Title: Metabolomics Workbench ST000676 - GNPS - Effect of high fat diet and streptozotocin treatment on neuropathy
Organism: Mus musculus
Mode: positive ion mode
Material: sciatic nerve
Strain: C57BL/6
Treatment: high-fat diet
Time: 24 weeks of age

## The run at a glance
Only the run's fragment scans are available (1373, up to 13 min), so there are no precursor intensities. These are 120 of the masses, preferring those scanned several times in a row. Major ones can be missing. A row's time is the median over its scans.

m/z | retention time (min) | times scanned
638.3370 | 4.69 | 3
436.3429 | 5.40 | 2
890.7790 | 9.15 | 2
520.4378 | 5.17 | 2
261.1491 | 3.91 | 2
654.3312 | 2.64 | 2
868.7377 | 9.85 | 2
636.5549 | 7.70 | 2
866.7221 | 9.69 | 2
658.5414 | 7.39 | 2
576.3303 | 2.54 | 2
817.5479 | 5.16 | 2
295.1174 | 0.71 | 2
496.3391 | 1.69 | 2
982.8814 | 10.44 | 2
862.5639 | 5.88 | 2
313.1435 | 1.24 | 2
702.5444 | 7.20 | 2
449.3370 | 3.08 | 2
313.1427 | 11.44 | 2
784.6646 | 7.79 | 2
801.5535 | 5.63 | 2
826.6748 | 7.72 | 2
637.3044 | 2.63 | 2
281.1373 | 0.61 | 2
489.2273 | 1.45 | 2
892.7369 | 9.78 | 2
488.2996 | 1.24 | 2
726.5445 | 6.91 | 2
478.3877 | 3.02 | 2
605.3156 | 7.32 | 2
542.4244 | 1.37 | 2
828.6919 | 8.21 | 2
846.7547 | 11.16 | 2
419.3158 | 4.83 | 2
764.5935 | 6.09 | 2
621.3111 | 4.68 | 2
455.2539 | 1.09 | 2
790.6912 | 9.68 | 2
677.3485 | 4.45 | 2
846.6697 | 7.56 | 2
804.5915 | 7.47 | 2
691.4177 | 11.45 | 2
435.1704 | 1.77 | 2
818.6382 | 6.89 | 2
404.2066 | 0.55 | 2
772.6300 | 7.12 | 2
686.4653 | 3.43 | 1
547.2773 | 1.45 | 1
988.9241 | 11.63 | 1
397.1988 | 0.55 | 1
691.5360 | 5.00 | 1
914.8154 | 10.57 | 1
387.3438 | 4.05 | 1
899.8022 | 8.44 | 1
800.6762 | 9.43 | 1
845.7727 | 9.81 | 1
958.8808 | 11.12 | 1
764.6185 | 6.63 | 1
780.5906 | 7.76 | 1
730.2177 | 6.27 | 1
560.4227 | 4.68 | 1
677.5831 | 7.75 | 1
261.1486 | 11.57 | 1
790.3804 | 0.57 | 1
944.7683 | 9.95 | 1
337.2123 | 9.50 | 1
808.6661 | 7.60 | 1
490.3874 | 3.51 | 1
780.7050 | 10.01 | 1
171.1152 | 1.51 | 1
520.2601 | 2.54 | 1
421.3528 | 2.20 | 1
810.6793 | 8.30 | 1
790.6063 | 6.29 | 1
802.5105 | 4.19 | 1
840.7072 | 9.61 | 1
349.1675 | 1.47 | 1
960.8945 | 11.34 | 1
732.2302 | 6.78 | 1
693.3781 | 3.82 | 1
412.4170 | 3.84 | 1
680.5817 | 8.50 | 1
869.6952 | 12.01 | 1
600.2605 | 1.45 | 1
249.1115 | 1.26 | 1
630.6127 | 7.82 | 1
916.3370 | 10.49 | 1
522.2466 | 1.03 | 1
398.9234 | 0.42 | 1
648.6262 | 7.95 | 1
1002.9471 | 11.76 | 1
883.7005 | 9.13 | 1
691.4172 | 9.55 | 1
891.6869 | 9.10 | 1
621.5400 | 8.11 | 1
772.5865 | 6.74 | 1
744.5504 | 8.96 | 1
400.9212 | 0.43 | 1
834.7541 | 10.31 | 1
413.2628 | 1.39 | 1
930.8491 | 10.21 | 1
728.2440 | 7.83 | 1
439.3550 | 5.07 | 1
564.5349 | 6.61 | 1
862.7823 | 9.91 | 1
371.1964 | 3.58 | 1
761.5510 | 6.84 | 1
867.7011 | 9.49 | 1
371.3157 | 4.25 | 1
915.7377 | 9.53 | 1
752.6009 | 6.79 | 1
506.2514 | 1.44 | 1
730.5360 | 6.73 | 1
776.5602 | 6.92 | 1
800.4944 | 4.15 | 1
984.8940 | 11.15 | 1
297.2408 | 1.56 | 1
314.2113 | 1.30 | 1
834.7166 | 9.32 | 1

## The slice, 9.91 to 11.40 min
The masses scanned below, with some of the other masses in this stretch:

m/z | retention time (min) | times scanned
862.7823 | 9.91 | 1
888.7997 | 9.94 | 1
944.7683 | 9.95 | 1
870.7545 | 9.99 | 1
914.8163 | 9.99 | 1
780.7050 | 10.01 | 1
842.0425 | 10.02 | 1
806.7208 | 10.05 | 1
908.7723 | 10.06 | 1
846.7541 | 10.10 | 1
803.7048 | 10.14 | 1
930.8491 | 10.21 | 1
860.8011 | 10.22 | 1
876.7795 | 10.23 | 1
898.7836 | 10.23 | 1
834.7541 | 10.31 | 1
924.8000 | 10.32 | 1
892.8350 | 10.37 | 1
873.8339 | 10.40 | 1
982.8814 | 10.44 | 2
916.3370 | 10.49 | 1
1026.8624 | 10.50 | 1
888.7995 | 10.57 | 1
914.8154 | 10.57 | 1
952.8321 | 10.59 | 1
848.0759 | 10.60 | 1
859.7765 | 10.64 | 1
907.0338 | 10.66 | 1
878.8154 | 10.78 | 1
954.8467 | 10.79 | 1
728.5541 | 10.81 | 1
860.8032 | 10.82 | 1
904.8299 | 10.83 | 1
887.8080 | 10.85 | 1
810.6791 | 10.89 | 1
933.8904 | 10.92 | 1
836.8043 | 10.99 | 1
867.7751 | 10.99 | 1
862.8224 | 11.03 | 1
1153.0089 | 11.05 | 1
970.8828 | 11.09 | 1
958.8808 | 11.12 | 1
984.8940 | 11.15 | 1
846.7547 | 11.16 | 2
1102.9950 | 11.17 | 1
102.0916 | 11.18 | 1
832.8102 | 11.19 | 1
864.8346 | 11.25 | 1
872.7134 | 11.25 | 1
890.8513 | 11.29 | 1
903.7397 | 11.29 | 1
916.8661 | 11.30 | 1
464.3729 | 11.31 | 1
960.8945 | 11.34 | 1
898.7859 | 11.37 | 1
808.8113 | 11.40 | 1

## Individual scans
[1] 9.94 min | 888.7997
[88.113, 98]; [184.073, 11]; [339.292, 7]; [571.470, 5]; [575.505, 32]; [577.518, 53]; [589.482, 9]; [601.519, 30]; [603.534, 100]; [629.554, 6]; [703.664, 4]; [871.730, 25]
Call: Tentative composition C56H106NO6+.
Assigned peaks: m/z 575.505 C37H67O4+; m/z 577.518 C37H69O4+; m/z 589.482 C37H65O5+; m/z 601.519 C39H69O4+; m/z 603.534 C39H71O4+

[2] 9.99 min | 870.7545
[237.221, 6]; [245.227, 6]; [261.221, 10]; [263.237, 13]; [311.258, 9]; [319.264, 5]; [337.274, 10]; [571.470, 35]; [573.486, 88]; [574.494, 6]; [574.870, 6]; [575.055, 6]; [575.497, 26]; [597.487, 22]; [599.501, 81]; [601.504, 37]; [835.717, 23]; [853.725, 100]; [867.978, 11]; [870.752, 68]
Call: Ion formula C55H100NO6+; adduct and structure open. Class: Glycerolipids.
Assigned peaks: m/z 237.221 C16H29O+; m/z 245.227 C18H29+; m/z 261.221 C18H29O+; m/z 263.237 C18H31O+; m/z 311.258 C19H35O3+; m/z 319.264 C21H35O2+; m/z 337.274 C21H37O3+; m/z 571.470 C37H63O4+; m/z 573.486 C37H65O4+; m/z 597.487 C39H65O4+; m/z 599.501 C39H67O4+; m/z 601.504 C38H67NO4+•; m/z 835.717 C55H95O5+ loss of H2O + NH3; m/z 853.725 C55H97O6+ loss of NH3; m/z 870.752 C55H100NO6+ (precursor)

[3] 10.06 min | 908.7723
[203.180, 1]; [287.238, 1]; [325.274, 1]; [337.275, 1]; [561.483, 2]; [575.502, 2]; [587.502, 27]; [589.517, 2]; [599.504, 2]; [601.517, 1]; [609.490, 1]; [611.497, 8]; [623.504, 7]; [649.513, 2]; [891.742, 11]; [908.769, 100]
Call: Level 3: TG 55:7 | C58H98O6 | [M+NH4]+.
Assigned peaks: m/z 203.180 C15H23+; m/z 287.238 C20H31O+; m/z 325.274 C20H37O3+; m/z 561.483 C36H65O4+; m/z 575.502 C37H67O4+; m/z 587.502 C38H67O4+; m/z 589.517 C38H69O4+; m/z 599.504 C39H67O4+; m/z 601.517 C39H69O4+; m/z 609.490 C40H65O4+; m/z 623.504 C41H67O4+; m/z 649.513 C43H69O4+; m/z 891.742 C58H99O6+ loss of NH3; m/z 908.769 C58H102NO6+ (precursor)

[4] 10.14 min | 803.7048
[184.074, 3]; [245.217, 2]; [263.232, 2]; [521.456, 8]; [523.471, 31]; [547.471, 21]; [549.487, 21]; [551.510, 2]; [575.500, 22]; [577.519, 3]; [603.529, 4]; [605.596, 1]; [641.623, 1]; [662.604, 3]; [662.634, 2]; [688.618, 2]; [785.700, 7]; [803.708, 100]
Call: Ion C51H95O6+, likely [M+H]+ of C51H94O6; structure open. Class: Glycerolipids.
Assigned peaks: m/z 521.456 C33H61O4+; m/z 523.471 C33H63O4+; m/z 547.471 C35H63O4+; m/z 549.487 C35H65O4+; m/z 575.500 C37H67O4+; m/z 577.519 C37H69O4+; m/z 641.623 C44H81O2+; m/z 785.700 C51H93O5+ loss of H2O; m/z 803.708 C51H95O6+ (precursor)

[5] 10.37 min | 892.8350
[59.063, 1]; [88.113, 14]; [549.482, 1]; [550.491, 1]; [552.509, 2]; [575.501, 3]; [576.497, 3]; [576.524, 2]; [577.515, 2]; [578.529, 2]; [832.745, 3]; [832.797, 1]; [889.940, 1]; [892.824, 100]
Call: Ion formula C56H110NO6+; adduct and structure open. Class: Glycerolipids.
Assigned peaks: m/z 577.515 C37H69O4+; m/z 832.745 C53H100O6+•; m/z 892.824 C56H110NO6+ (precursor)

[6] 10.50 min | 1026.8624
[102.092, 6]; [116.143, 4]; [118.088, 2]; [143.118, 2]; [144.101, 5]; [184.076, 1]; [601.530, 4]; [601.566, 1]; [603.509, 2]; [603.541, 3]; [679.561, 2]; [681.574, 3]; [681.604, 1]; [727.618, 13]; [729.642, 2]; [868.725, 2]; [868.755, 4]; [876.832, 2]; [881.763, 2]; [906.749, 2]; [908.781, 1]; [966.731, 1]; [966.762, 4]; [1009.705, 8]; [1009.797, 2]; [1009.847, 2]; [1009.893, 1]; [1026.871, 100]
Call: Tentative composition C62H117NNaO8+. Another ion of the same compound would help confirm this.
Assigned peaks: m/z 102.092 C5H12NO+; m/z 116.143 C7H18N+; m/z 144.101 C7H14NO2+; m/z 184.076 C12H10NO+; m/z 679.561 C43H76NaO4+; m/z 681.574 C43H78NaO4+; m/z 681.604 C42H81O6+; m/z 729.642 C47H85O5+; m/z 1026.871 C62H117NNaO8+ (precursor)

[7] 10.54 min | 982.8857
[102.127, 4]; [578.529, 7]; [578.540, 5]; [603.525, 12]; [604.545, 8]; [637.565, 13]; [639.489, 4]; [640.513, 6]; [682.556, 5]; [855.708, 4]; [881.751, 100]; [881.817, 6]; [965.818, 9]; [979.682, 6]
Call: Tentative composition C63H116NO6+. A better scan would help confirm this.

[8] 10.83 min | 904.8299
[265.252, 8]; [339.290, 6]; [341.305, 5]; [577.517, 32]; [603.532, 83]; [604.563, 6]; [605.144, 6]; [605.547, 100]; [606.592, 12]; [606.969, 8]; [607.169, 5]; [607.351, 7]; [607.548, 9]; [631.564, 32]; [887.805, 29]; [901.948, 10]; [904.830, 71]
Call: [M+NH4]+ of TG 54:2, C57H106O6 (rule-based lipid annotation).
Assigned peaks: m/z 265.252 C18H33O+; m/z 339.290 C21H39O3+; m/z 341.305 C21H41O3+; m/z 577.517 C37H69O4+; m/z 603.532 C39H71O4+; m/z 604.563 C39H74NO3+; m/z 605.547 C39H73O4+; m/z 631.564 C41H75O4+; m/z 887.805 C57H107O6+ loss of NH3; m/z 904.830 C57H110NO6+ (precursor)

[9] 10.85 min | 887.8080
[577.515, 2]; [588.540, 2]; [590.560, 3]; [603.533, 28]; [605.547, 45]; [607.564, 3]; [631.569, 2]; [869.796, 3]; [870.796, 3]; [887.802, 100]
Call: Comes out with scan 8, and together they fit one molecule, C57H106O6, as [M+NH4]+ there and [M+H]+ here. So this ion is probably C57H107O6+.
Assigned peaks: m/z 577.515 C37H69O4+; m/z 603.533 C39H71O4+; m/z 605.547 C39H73O4+; m/z 607.564 C39H75O4+; m/z 631.569 C41H75O4+; m/z 869.796 C57H105O5+ loss of H2O; m/z 887.802 C57H107O6+ (precursor)

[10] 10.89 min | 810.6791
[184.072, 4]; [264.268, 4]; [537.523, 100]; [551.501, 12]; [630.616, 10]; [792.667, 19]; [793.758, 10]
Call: Tentative composition C48H92NO8+.
Assigned peaks: m/z 264.268 C18H34N+; m/z 537.523 C35H69O3+; m/z 551.501 C35H67O4+; m/z 630.616 C42H80NO2+; m/z 792.667 C48H90NO7+ loss of H2O

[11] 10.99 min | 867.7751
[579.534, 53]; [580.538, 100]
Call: Tentative composition C55H104NaO5+.

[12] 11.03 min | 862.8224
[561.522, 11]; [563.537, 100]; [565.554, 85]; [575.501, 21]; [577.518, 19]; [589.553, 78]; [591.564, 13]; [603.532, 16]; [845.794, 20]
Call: TG O-52:2, C55H104O5, [M+NH4]+ (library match). Belongs to ether triacylglycerol.
Assigned peaks: m/z 561.522 C37H69O3+; m/z 563.537 C37H71O3+; m/z 565.554 C37H73O3+; m/z 589.553 C39H73O3+

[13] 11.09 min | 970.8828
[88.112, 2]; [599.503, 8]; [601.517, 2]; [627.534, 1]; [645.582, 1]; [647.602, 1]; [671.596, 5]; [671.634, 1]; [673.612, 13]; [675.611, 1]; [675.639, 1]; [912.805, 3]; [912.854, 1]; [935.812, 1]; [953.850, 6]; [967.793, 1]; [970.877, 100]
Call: Ion formula C62H116NO6+; adduct and structure open. Class: Glycerolipids.
Assigned peaks: m/z 599.503 C39H67O4+; m/z 601.517 C39H69O4+; m/z 627.534 C41H71O4+; m/z 645.582 C42H77O4+; m/z 671.596 C44H79O4+; m/z 671.634 C45H83O3+; m/z 673.612 C44H81O4+; m/z 912.805 C58H106NO6+ loss of C4H10; m/z 953.850 C62H113O6+ loss of NH3; m/z 970.877 C62H116NO6+ (precursor)

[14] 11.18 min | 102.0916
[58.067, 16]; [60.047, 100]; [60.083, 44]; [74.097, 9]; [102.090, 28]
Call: Tentative composition C5H12NO+.

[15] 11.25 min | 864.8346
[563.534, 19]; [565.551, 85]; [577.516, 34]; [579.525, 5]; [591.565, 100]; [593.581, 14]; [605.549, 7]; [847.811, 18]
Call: Tentative composition C55H110NO5+. A better scan would help confirm this.

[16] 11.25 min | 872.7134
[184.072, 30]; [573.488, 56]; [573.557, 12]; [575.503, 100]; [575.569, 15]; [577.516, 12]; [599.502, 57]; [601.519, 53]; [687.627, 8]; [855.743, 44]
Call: A weak lead: PC 42:1, C50H98NO8P, [M+H]+. Another ion of the same compound would help confirm this.
Assigned peaks: m/z 184.072 C5H15NO4P+; m/z 573.557 C39H73O2+; m/z 575.503 C37H67O4+; m/z 577.516 C37H69O4+; m/z 687.627 C45H83O4+

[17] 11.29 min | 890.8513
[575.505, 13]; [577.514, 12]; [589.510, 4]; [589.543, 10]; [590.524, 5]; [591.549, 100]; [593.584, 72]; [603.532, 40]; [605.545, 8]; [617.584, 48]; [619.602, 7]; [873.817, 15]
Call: Tentative composition C57H112NO5+.

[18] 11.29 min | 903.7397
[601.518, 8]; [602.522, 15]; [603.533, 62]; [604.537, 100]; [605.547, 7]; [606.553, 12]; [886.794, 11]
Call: Tentative composition C57H100NaO6+.

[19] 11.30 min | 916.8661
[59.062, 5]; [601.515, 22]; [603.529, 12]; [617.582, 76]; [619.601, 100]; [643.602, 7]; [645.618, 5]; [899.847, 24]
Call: Tentative composition C59H114NO5+.
Assigned peaks: m/z 603.529 C39H71O4+; m/z 617.582 C41H77O3+; m/z 619.601 C41H79O3+; m/z 643.602 C43H79O3+; m/z 645.618 C43H81O3+

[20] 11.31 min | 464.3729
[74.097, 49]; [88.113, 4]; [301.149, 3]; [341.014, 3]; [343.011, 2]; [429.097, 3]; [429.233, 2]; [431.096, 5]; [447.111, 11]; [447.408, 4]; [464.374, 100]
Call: Tentative composition C28H50NO4+. A better scan would help confirm this.

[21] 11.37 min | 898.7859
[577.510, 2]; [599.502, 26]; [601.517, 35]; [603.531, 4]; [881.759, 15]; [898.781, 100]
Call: triacylglycerol; TG 54:5; C57H100O6; [M+NH4]+. Only the total of carbons and double bonds is known.
Assigned peaks: m/z 599.502 C39H67O4+; m/z 601.517 C39H69O4+; m/z 603.531 C39H71O4+; m/z 881.759 C57H101O6+ loss of NH3; m/z 898.781 C57H104NO6+ (precursor)

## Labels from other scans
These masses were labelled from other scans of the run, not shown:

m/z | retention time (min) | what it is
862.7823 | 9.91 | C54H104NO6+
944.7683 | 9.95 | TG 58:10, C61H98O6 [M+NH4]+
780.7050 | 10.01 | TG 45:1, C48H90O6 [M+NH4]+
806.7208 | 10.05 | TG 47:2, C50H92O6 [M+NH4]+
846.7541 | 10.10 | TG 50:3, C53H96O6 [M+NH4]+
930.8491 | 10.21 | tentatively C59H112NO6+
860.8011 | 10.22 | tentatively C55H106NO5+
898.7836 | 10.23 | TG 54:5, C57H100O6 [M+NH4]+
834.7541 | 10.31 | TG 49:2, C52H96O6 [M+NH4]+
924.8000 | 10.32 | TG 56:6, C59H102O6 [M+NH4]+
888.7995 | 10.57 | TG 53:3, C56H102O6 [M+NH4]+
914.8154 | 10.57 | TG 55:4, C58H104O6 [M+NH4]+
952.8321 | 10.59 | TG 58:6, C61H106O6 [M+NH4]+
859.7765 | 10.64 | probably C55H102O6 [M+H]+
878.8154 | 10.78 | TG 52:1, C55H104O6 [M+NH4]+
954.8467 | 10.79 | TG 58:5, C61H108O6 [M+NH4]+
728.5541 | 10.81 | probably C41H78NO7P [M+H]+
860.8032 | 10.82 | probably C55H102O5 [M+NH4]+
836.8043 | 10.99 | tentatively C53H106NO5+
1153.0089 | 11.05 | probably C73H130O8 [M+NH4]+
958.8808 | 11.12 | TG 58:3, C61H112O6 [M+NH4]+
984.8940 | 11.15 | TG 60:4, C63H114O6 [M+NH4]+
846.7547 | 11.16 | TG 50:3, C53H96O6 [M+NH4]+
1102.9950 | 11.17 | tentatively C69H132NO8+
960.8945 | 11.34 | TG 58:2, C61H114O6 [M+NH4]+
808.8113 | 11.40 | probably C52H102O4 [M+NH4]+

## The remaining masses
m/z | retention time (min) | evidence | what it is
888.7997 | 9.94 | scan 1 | tentatively C56H106NO6+
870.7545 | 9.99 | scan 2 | C55H100NO6+
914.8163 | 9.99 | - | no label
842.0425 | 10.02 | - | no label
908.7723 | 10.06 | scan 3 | TG 55:7, C58H98O6 [M+NH4]+
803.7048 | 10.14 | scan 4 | probably C51H94O6 [M+H]+
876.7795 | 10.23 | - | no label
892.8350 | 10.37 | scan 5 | C56H110NO6+
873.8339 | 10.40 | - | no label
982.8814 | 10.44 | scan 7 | tentatively C63H116NO6+
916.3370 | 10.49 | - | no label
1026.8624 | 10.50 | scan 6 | tentatively C62H117NNaO8+
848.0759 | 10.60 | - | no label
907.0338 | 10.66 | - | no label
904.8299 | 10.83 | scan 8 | TG 54:2, C57H106O6 [M+NH4]+
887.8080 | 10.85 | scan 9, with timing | probably [M+H]+ of the molecule that gives 904.8299 (TG 54:2)
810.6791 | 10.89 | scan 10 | tentatively C48H92NO8+
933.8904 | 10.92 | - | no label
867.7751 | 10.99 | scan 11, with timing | probably [M+Na]+ of the molecule that gives 862.8224 (putatively TG O-52:2)
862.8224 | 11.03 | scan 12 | putatively TG O-52:2, C55H104O5 [M+NH4]+
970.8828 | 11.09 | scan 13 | C62H116NO6+
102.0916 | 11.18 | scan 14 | tentatively C5H12NO+
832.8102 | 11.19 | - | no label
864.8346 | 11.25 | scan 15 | tentatively C55H110NO5+
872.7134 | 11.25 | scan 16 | tentatively PC 42:1, C50H98NO8P [M+H]+
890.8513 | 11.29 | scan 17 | tentatively C57H112NO5+
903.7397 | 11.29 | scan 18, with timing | probably [M+Na]+ of the molecule that gives 898.7859 (TG 54:5)
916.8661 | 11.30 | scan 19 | tentatively C59H114NO5+
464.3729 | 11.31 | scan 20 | tentatively C28H50NO4+
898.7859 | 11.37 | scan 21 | TG 54:5, C57H100O6 [M+NH4]+

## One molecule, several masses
- At 10.83 min, 2 masses probably come from one molecule, TG 54:2 (C57H106O6): 904.8299 [M+NH4]+ and 887.8080 [M+H]+.
- At 11.03 min, 2 masses probably come from one molecule, putatively TG O-52:2 (C55H104O5): 862.8224 [M+NH4]+ and 867.7751 [M+Na]+.
- At 11.37 min, 2 masses probably come from one molecule, TG 54:5 (C57H100O6): 898.7859 [M+NH4]+ and 903.7397 [M+Na]+.